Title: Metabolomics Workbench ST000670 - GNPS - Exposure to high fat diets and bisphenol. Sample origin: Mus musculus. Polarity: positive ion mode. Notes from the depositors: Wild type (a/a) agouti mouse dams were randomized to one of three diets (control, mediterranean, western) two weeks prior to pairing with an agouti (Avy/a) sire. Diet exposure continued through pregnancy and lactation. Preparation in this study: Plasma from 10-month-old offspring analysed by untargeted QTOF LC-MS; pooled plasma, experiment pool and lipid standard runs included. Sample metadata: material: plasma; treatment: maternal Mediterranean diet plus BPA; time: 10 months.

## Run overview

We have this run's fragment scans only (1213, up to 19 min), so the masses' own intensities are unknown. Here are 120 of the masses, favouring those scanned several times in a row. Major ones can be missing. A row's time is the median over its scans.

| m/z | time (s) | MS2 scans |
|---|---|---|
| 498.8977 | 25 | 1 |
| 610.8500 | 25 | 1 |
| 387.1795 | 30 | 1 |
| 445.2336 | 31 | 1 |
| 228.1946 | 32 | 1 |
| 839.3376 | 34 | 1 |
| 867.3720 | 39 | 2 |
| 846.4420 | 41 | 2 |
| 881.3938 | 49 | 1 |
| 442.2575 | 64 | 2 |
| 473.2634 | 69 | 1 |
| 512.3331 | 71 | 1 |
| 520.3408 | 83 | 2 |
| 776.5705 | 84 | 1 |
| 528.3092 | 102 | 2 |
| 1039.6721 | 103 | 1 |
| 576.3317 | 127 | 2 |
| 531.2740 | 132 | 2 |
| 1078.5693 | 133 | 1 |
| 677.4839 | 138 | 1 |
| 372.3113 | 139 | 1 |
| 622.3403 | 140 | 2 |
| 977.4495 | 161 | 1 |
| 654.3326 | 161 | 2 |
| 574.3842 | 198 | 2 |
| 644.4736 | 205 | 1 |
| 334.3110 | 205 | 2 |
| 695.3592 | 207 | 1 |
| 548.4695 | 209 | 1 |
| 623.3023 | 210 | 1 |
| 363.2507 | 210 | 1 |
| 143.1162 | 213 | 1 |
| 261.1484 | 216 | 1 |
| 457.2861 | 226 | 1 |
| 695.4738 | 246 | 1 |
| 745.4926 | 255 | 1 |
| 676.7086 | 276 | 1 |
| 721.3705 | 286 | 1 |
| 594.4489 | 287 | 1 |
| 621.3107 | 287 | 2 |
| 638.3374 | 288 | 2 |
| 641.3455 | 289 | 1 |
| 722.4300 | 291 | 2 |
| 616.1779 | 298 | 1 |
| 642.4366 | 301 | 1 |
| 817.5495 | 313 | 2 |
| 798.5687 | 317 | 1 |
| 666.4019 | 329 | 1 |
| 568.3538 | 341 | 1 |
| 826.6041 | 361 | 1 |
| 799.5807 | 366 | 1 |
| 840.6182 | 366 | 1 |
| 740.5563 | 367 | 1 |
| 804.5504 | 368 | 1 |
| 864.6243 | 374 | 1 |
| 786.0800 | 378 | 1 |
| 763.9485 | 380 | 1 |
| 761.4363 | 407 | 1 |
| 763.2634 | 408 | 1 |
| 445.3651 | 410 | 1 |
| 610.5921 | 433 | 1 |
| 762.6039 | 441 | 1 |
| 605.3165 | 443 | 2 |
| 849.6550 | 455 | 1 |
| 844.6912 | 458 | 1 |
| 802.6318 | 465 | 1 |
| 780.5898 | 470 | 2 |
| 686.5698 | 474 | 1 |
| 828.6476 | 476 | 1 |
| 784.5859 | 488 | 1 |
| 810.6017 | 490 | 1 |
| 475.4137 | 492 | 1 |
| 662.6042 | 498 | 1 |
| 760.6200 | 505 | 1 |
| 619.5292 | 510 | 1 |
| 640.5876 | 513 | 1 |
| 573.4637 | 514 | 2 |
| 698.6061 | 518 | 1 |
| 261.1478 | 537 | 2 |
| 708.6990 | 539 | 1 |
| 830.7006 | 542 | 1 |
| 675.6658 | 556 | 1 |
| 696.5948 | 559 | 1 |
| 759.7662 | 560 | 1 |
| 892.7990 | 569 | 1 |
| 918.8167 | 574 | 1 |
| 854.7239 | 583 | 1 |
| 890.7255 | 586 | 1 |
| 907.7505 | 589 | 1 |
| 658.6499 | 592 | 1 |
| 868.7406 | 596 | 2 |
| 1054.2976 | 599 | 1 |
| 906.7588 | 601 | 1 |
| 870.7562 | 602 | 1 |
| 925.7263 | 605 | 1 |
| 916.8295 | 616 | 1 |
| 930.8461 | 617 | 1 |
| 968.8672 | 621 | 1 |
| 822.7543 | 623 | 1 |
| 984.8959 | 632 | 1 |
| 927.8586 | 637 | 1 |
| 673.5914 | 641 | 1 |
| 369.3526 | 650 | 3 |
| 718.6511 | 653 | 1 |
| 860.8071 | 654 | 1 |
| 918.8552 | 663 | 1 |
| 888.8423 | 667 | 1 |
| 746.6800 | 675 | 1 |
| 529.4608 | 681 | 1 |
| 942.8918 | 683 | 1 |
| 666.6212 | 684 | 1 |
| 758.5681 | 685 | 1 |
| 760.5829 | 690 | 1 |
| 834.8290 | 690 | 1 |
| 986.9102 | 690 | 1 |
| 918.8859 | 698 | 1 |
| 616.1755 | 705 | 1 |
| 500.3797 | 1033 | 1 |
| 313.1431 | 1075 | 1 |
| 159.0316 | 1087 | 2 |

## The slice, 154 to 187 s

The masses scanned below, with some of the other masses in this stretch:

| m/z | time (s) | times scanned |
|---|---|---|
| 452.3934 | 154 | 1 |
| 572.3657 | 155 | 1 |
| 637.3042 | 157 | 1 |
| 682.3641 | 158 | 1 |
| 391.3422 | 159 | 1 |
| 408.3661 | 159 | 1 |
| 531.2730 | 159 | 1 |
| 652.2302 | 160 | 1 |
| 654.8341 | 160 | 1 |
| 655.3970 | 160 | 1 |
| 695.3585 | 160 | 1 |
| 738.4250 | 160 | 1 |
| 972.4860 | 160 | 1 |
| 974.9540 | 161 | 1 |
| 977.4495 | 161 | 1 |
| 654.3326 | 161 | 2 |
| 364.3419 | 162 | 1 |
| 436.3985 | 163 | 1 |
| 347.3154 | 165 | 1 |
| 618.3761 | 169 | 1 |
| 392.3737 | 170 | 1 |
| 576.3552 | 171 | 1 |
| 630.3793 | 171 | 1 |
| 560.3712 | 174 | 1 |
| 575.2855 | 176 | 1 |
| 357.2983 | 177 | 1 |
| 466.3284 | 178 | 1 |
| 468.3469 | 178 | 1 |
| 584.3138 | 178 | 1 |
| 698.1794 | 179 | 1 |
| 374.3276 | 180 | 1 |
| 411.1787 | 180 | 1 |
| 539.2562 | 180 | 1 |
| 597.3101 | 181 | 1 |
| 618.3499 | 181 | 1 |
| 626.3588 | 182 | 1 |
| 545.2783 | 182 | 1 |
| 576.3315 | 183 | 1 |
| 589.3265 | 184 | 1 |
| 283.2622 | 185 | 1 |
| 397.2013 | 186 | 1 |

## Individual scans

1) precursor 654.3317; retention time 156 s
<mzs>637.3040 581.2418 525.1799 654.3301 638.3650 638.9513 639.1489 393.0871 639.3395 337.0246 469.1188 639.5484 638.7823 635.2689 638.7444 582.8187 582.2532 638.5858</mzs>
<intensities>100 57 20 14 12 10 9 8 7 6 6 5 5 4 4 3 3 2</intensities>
[M+NH4]+ of C33H50O8P2; best candidate, uncertain: CC(C)(C)c1ccc(OP2(=O)OCC3(CO2)COP(=O)(Oc2ccc(C(C)(C)C)cc2C(C)(C)C)OC3)c(C(C)(C)C)c1.
Peak assignments:
m/z 654.3301 precursor
m/z 637.3040 C33H51O8P2+
m/z 581.2418 C29H43O8P2+
m/z 525.1799 C25H35O8P2+
m/z 469.1188 C21H27O8P2+
m/z 393.0871 C15H23O8P2+
Structure candidates for C33H50O8P2 [M+NH4]+, most likely first:
CC(C)(C)c1ccc(OP2(=O)OCC3(CO2)COP(=O)(Oc2ccc(C(C)(C)C)cc2C(C)(C)C)OC3)c(C(C)(C)C)c1: 0.62
none of these: 0.38

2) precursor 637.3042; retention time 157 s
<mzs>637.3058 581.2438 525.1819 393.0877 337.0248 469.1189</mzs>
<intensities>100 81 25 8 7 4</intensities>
Comes out with scan 1, and the two masses fit one molecule, C33H50O8P2, as [M+NH4]+ there and [M+H]+ here. The ion is then C33H51O8P2+.
Peak assignments:
m/z 637.3058 precursor
m/z 581.2438 C29H43O8P2+
m/z 525.1819 C25H35O8P2+
m/z 469.1189 C21H27O8P2+
m/z 393.0877 C15H23O8P2+

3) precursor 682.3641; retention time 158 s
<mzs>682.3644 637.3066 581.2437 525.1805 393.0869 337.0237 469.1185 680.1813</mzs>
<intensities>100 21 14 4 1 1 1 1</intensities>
Mass differences fit C2H7N to 637.3066. Formula candidates: C31H56NO15+ 0.32.

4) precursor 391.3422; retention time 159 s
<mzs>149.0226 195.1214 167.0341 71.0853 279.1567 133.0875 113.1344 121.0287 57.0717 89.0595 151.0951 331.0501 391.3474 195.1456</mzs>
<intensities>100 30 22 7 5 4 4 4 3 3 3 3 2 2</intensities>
Ion formula C22H47O5+; adduct and structure open. A better scan would help confirm this.

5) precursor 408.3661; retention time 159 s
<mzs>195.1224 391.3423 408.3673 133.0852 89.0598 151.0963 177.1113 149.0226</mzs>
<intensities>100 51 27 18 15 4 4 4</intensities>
Tentatively 2-[2-[2-(2-tetradecoxyethoxy)ethoxy]ethoxy]ethanol, CCCCCCCCCCCCCCOCCOCCOCCOCCO or a related isomer (C22H46O5, [M+NH4]+). Class: Organooxygen compounds.
Peak assignments:
m/z 408.3673 precursor
m/z 391.3423 C22H47O5+
m/z 195.1224 C8H19O5+
m/z 151.0963 C6H15O4+

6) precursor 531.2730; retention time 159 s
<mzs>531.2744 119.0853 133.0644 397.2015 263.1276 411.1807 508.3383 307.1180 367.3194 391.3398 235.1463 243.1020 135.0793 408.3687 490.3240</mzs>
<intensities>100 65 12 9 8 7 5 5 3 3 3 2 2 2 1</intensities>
Tentative composition C33H39O6+. Another ion of the same compound would help confirm this.
Peak assignments:
m/z 531.2744 precursor
m/z 411.1807 C24H27O6+
m/z 397.2015 C24H29O5+
m/z 307.1180 C16H19O6+
m/z 263.1276 C15H19O4+
m/z 235.1463 C18H19+
m/z 133.0644 C9H9O+
m/z 119.0853 C9H11+

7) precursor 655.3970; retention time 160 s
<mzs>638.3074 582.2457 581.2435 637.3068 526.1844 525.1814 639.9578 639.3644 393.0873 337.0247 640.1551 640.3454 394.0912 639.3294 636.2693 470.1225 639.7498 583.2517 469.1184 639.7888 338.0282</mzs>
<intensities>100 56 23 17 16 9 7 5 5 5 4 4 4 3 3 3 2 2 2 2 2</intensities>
Tentative composition C33H61NaO9P+. Another ion of the same compound would help confirm this. Some main peaks are unassigned, so the spectrum may be mixed.

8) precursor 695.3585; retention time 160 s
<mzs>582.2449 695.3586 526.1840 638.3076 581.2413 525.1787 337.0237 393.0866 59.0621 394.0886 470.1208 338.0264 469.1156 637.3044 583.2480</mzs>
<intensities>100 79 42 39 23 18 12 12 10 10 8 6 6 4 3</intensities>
Tentative composition C35H57N2O8P2+. Another ion of the same compound would help confirm this.

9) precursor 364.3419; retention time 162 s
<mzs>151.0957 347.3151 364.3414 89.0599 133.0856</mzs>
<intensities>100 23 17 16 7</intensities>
[M+NH4]+ of C20H42O4; probably 2-[2-(2-tetradecoxyethoxy)ethoxy]ethanol, CCCCCCCCCCCCCCOCCOCCOCCO or a near isomer. Class: Organooxygen compounds.
Peak assignments:
m/z 364.3414 precursor
m/z 347.3151 C20H43O4+
m/z 151.0957 C6H15O4+

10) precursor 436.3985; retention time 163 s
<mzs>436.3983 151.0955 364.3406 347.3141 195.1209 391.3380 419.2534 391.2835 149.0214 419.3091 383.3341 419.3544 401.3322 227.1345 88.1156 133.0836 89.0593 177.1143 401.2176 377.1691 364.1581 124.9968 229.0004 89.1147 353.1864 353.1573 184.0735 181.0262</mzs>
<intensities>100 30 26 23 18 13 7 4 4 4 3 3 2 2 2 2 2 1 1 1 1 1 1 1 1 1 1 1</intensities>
Tentative composition C24H54NO5+.

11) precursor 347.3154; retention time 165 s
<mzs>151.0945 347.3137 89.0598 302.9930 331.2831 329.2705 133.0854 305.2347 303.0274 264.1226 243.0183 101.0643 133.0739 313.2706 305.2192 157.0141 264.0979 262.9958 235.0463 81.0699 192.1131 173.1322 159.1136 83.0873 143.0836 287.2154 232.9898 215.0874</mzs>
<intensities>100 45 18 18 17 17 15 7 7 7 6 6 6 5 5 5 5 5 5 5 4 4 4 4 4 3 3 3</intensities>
Comes out with scan 9, and together they fit one molecule, C20H42O4, as [M+NH4]+ there and [M+H]+ here. So this ion is probably C20H43O4+.

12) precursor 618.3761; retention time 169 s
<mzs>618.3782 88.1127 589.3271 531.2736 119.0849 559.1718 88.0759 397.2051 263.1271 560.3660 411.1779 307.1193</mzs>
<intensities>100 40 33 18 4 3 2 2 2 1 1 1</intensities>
Low-mass fragments fit 88.1127 C5H14N+, 88.0759 C4H10NO+.

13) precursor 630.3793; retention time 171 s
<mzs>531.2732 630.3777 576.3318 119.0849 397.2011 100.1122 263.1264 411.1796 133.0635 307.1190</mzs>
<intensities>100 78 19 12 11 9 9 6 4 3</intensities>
Low-mass fragments fit 100.1122 C6H14N+. Formula candidates: C32H57NO9P+ 0.21; C39H52NO6+ 0.17.

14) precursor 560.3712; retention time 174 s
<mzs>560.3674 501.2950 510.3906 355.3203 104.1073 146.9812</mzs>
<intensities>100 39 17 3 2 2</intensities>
C27H56NNaO7P+; most likely C27H56NO7P as [M+Na]+. No structure assigned. Class: Glycerophospholipids.
Peak assignments:
m/z 560.3674 precursor
m/z 501.2950 C24H47NaO7P+
m/z 355.3203 C22H43O3+
m/z 146.9812 C2H5NaO4P+
m/z 104.1073 C5H14NO+

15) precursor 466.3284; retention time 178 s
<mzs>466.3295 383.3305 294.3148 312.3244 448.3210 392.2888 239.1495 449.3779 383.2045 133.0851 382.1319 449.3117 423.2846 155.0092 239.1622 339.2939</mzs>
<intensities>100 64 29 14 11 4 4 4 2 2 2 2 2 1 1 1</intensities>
Tentative composition C23H49NO6P+. A better scan would help confirm this.

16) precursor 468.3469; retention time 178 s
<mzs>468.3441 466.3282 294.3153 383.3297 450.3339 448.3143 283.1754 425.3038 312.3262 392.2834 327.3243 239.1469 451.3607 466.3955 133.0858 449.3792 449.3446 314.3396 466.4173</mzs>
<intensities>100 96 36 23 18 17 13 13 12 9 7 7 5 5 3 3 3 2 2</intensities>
Ion formula C23H51NO6P+; adduct and structure open.

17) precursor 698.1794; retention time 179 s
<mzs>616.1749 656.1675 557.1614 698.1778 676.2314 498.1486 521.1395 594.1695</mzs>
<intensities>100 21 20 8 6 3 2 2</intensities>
Mass differences fit C2H2O to 656.1675, C2H8NO4P to 557.1614. Formula candidates: C26H36NO21+ 0.11.

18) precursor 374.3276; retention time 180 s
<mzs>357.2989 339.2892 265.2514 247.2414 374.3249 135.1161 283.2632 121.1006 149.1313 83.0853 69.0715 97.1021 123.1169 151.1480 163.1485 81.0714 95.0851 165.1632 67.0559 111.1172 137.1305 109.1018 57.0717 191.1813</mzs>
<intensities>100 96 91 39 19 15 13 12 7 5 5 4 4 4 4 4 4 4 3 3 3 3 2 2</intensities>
Ion formula C21H44NO4+; adduct and structure open. Class: Glycerolipids.
Peak assignments:
m/z 374.3249 precursor
m/z 357.2989 C21H41O4+
m/z 339.2892 C21H39O3+
m/z 283.2632 C18H35O2+
m/z 265.2514 C18H33O+
m/z 247.2414 C18H31+
m/z 151.1480 C11H19+
m/z 149.1313 C11H17+
m/z 135.1161 C10H15+
m/z 123.1169 C9H15+
m/z 121.1006 C9H13+
m/z 97.1021 C7H13+
m/z 83.0853 C6H11+

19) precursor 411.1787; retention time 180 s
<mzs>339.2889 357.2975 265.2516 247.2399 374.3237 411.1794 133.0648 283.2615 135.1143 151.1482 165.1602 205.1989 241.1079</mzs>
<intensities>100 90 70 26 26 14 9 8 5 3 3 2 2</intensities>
Tentative composition C24H27O6+. A better scan would help confirm this. Some main peaks are unassigned, so the spectrum may be mixed.

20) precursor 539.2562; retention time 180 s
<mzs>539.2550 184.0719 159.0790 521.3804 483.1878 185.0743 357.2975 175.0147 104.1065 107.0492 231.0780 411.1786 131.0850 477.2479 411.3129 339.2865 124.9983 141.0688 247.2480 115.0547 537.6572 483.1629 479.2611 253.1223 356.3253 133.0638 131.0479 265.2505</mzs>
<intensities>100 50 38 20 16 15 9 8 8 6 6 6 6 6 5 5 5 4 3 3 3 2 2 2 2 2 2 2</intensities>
Low-mass fragments fit 131.0850 C10H11+, 115.0547 C9H7+, 104.1065 C5H14NO+.

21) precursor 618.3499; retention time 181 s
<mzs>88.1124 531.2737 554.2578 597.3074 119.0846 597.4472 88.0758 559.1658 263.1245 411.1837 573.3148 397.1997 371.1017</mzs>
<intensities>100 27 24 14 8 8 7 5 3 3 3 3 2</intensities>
Low-mass fragments fit 88.1124 C5H14N+, 88.0758 C4H10NO+.

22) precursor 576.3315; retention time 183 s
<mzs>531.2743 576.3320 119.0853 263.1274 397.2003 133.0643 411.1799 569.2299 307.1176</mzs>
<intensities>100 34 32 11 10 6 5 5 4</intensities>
Mass differences fit C2H7N to 531.2743. Low-mass fragments fit 119.0853 C9H11+. Formula candidates: C28H51NO9P+ 0.27; C35H46NO6+ 0.10.

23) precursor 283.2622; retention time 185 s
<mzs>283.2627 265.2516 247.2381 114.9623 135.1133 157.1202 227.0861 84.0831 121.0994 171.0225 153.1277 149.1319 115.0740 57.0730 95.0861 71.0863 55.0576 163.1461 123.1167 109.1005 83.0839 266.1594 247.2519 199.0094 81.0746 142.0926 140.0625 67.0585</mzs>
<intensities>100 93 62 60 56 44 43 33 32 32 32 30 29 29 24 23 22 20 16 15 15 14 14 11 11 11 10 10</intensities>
Ion formula C18H35O2+; adduct and structure open. A better scan would help confirm this.

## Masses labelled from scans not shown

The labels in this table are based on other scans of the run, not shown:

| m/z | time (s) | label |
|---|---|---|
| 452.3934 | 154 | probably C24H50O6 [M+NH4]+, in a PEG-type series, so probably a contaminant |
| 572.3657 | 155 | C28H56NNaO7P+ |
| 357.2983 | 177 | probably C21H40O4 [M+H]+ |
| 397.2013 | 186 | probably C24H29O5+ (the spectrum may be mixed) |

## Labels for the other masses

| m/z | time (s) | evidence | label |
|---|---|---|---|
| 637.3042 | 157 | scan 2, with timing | probably [M+H]+ of the molecule that gives 654.3326 (C33H50O8P2), usually a lab contaminant |
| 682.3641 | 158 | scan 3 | no label |
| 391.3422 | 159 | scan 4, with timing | probably [M+H]+ of the molecule that gives 408.3661 (C22H46O5), usually a lab contaminant |
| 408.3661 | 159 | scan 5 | tentatively 2-[2-[2-(2-tetradecoxyethoxy)ethoxy]ethoxy]ethanol or an isomer, C22H46O5 [M+NH4]+, usually a lab contaminant |
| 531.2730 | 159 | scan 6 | tentatively C33H39O6+ |
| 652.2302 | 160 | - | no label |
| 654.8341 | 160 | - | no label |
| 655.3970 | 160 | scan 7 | tentatively C33H61NaO9P+ (the spectrum may be mixed) |
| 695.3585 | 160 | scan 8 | tentatively C35H57N2O8P2+ |
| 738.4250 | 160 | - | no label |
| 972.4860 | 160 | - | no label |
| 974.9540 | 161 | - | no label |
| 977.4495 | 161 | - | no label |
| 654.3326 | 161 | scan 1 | tentatively CC(C)(C)c1ccc(OP2(=O)OCC3(CO2)COP(=O)(Oc2ccc(C(C)(C)C)cc2C(C)(C)C)OC3)c(C(C)(C)C)c1, C33H50O8P2 [M+NH4]+, usually a lab contaminant |
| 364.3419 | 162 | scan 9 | likely 2-[2-(2-tetradecoxyethoxy)ethoxy]ethanol or an isomer, C20H42O4 [M+NH4]+, usually a lab contaminant |
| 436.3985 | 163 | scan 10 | tentatively C24H54NO5+ |
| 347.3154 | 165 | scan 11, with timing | probably [M+H]+ of the molecule that gives 364.3419 (likely 2-[2-(2-tetradecoxyethoxy)ethoxy]ethanol or an isomer), usually a lab contaminant |
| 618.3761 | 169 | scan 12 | no label |
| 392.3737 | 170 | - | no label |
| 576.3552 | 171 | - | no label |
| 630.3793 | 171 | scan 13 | no label |
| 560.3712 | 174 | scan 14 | probably C27H56NO7P [M+Na]+ |
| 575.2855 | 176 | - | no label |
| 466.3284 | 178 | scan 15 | tentatively C23H49NO6P+ |
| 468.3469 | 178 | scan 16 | probably C23H51NO6P+ |
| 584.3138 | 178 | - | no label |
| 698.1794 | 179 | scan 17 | no label |
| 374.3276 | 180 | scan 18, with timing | probably [M+NH4]+ of the molecule that gives 357.2983 (C21H40O4) |
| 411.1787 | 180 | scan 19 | tentatively C24H27O6+ (the spectrum may be mixed) |
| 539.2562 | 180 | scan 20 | no label |
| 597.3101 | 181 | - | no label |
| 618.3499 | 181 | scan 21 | no label |
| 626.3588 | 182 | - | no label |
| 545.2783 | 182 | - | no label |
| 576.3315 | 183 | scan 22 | no label |
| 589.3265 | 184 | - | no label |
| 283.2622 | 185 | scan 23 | probably C18H35O2+ |

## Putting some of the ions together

- At 159 s, 2 masses probably come from one molecule, tentatively 2-[2-[2-(2-tetradecoxyethoxy)ethoxy]ethoxy]ethanol or an isomer (C22H46O5), usually a lab contaminant: 408.3661 [M+NH4]+ and 391.3422 [M+H]+.
- At 161 s, 2 masses probably come from one molecule, tentatively CC(C)(C)c1ccc(OP2(=O)OCC3(CO2)COP(=O)(Oc2ccc(C(C)(C)C)cc2C(C)(C)C)OC3)c(C(C)(C)C)c1 (C33H50O8P2), usually a lab contaminant: 654.3326 [M+NH4]+ and 637.3042 [M+H]+.
- At 162 s, 2 masses probably come from one molecule, likely 2-[2-(2-tetradecoxyethoxy)ethoxy]ethanol or an isomer (C20H42O4), usually a lab contaminant: 364.3419 [M+NH4]+ and 347.3154 [M+H]+.
- At 177 s, 2 masses probably come from one molecule, C21H40O4: 357.2983 [M+H]+ and 374.3276 [M+NH4]+.